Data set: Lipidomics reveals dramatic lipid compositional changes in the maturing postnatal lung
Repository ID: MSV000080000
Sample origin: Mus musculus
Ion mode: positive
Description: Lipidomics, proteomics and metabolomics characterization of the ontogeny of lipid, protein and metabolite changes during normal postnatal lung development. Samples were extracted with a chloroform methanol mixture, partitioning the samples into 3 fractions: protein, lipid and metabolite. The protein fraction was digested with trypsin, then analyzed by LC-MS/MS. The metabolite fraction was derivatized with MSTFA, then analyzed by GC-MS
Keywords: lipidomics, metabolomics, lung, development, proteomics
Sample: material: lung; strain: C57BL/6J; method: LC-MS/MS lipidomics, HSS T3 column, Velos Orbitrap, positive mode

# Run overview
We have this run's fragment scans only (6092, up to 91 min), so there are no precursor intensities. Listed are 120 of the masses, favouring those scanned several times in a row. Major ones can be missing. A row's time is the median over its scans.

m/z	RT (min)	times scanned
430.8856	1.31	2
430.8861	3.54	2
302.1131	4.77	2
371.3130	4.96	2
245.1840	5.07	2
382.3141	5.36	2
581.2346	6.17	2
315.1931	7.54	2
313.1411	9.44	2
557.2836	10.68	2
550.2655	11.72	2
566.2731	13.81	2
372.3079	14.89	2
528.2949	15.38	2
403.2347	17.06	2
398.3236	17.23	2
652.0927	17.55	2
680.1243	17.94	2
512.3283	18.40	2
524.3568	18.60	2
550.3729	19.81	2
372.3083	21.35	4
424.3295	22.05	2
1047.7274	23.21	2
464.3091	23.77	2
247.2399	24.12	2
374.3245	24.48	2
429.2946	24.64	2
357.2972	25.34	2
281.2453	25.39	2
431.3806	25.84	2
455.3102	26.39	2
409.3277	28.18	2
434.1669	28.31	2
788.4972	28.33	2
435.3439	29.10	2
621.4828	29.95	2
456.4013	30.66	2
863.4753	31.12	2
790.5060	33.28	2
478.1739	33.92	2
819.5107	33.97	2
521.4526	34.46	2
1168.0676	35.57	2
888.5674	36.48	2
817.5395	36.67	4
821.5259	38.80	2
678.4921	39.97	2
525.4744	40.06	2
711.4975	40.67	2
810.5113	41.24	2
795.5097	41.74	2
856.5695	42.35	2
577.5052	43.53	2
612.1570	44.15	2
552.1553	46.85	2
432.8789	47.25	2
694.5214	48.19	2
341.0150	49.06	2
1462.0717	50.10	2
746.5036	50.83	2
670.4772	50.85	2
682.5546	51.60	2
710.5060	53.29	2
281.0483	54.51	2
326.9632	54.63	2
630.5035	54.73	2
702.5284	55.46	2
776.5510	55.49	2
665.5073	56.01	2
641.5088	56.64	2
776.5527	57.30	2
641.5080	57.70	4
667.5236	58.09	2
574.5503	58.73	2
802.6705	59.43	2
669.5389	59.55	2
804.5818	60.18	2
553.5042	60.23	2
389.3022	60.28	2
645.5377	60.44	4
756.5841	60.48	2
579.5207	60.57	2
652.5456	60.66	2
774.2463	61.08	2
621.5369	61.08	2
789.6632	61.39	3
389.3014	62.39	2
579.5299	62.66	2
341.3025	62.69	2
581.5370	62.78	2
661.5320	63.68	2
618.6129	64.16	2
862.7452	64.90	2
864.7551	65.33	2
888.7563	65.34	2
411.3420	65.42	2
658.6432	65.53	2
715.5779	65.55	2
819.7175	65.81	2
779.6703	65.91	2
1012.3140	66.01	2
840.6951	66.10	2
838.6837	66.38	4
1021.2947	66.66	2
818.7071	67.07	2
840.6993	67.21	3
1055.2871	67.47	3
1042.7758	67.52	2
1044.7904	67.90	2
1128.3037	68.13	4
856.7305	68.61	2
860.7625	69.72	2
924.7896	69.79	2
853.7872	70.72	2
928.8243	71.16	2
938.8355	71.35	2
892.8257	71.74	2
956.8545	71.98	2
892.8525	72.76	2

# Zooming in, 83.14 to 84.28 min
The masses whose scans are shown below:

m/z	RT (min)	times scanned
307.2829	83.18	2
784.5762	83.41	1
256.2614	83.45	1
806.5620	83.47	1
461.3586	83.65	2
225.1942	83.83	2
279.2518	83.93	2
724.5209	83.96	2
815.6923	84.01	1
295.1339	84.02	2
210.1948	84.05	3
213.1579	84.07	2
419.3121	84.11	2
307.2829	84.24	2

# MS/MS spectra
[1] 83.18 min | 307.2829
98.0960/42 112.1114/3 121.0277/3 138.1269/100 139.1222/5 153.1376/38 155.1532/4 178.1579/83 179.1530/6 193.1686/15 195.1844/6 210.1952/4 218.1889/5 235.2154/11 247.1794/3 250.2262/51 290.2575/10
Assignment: Ion C18H35N4+, likely [M+H]+ of C18H34N4; structure open. (p = 0.99).
Chance of each structure for C18H34N4 [M+H]+: 0.22 CC1(C)CC(=NN=C2CC(C)(C)NC(C)(C)C2)CC(C)(C)N1; 0.09 CCC1CC(=NN=C2CC(C)(C)NC(C)(C)C2)CC(C)(C)N1; 0.69 other
Annotated peaks: 98.0960 C6H12N+; 138.1269 C9H16N+; 139.1222 C8H15N2+; 153.1376 C9H17N2+; 155.1532 C9H19N2+; 178.1579 C12H20N+; 179.1530 C11H19N2+; 193.1686 C12H21N2+; 195.1844 C12H23N2+; 210.1952 C12H24N3+ loss of C6H11N; 218.1889 C15H24N+ loss of C3H11N3; 235.2154 C15H27N2+ loss of C3H8N2; 250.2262 C15H28N3+ loss of C3H7N; 290.2575 C18H32N3+ loss of NH3

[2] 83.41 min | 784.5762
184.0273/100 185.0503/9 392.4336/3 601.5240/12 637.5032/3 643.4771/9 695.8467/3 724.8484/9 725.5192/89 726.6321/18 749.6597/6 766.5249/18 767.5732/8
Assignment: Tentatively the lipid PC 34:0 (C42H84NO8P, [M+Na]+).

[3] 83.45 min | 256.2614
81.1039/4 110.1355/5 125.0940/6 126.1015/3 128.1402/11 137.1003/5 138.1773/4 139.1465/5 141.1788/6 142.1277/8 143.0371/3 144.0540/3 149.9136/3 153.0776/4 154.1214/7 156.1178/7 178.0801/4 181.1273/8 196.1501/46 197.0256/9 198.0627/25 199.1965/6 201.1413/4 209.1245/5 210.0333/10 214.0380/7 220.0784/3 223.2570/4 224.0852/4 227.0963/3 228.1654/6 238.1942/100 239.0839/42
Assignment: Tentative composition C16H34NO+. Some main peaks are unassigned, so the spectrum may be mixed.

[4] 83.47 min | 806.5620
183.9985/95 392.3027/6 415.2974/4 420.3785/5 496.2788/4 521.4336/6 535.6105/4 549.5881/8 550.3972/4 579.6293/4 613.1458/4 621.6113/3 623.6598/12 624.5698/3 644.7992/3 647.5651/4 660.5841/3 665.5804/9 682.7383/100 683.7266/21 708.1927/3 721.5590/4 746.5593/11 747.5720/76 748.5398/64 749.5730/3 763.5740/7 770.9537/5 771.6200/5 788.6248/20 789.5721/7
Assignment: Tentative composition C46H81NO8P+.

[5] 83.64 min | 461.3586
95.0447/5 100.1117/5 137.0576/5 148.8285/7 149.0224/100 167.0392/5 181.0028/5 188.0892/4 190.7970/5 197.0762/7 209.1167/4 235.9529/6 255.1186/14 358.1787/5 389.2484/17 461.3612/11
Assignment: Ion C29H49O4+, likely [M+H]+ of C29H48O4; structure open. (p = 0.77). Class: Benzene and substituted derivatives.
Chance of each structure for C29H48O4 [M+H]+: 0.20 1-O-decyl 2-O-undecyl benzene-1,2-dicarboxylate, CCCCCCCCCCCOC(=O)c1ccccc1C(=O)OCCCCCCCCCC; 0.07 2-henicosoxycarbonylbenzoic acid, CCCCCCCCCCCCCCCCCCCCCOC(=O)c1ccccc1C(=O)O; 0.73 other
Annotated peaks: 149.0224 C8H5O3+; 209.1167 C12H17O3+; 461.3612 C29H49O4+ precursor

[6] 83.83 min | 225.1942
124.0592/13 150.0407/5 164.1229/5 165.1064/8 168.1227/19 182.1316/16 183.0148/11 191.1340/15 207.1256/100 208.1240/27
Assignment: The ion is C13H25N2O+. This scan alone may not settle the call. Some main peaks are unassigned, so the spectrum may be mixed.

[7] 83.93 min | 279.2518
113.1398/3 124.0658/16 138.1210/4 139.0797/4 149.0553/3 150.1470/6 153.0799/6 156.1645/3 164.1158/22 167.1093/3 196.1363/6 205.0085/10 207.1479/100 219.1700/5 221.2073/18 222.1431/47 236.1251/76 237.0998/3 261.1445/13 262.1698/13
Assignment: Tentative composition C16H31N4+. This scan alone may not settle the call. Some main peaks are unassigned, so the spectrum may be mixed.

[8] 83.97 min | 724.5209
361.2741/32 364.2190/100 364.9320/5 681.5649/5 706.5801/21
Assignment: The ion is C41H75NO7P+. This scan alone may not settle the call.

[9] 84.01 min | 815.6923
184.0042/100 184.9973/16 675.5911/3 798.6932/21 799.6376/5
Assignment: Tentative composition C47H96N2O6P+.

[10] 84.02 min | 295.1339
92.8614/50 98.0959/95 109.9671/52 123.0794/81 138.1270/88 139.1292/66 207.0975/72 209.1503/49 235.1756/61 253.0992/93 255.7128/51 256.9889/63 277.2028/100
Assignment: Reads as siloxane background ion. This scan alone may not settle the call. (p = 0.93)

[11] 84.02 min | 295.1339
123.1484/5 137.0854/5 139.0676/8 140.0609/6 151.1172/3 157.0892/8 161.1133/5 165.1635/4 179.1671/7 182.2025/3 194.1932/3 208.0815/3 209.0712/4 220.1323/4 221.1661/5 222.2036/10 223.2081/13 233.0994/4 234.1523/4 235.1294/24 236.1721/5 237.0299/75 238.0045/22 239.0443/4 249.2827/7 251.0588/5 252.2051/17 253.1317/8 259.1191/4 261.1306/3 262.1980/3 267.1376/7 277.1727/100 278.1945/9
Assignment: Reads as siloxane background ion. This scan alone may not settle the call. (p = 0.93)

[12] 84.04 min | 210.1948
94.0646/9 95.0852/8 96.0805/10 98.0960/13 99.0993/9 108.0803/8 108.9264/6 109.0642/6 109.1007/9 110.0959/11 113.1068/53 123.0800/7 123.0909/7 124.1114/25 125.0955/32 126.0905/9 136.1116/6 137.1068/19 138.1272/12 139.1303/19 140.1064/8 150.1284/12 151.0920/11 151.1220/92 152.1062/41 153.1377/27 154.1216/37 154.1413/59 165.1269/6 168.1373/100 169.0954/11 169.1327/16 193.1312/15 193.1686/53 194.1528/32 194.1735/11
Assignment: The ion is C12H24N3+. This scan alone may not settle the call. Some main peaks are unassigned, so the spectrum may be mixed.

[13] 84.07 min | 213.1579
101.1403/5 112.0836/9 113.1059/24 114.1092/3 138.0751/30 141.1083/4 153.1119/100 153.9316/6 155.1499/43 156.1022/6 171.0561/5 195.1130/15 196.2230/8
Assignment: The ion is C11H21N2O2+. This scan alone may not settle the call. Some main peaks are unassigned, so the spectrum may be mixed.

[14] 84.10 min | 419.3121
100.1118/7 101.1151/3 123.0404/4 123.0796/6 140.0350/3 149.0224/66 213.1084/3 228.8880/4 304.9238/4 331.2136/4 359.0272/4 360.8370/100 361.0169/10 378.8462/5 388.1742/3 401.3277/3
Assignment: Tentative composition C26H43O4+.

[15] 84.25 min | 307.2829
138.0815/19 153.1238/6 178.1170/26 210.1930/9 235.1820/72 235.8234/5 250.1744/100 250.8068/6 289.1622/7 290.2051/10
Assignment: The ion is C18H35N4+. This scan alone may not settle the call. Some main peaks are unassigned, so the spectrum may be mixed.

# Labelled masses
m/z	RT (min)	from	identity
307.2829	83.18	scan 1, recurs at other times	probably C18H34N4 [M+H]+ (perhaps background, or a peak's tail)
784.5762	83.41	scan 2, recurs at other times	tentatively PC 34:0, C42H84NO8P [M+Na]+ (perhaps background, or a peak's tail)
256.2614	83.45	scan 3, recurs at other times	tentatively C16H34NO+ (the spectrum may be mixed) (perhaps background, or a peak's tail)
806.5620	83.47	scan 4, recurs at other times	tentatively C46H81NO8P+ (perhaps background, or a peak's tail)
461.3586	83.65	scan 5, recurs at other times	probably C29H48O4 [M+H]+ (perhaps background, or a peak's tail)
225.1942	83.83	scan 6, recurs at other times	probably C13H25N2O+ (the spectrum may be mixed) (perhaps background, or a peak's tail)
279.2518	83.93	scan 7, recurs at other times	tentatively C16H31N4+ (the spectrum may be mixed) (perhaps background, or a peak's tail)
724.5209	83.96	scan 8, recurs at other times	probably C41H75NO7P+ (perhaps background, or a peak's tail)
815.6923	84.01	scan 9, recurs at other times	tentatively C47H96N2O6P+ (perhaps background, or a peak's tail)
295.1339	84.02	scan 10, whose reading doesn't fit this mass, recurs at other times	unassigned (perhaps background, or a peak's tail)
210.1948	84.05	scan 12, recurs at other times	probably C12H24N3+ (the spectrum may be mixed) (perhaps background, or a peak's tail)
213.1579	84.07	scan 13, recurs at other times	probably C11H21N2O2+ (the spectrum may be mixed) (perhaps background, or a peak's tail)
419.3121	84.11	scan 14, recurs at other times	tentatively C26H43O4+ (perhaps background, or a peak's tail)
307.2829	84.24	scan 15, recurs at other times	probably C18H35N4+ (the spectrum may be mixed) (perhaps background, or a peak's tail)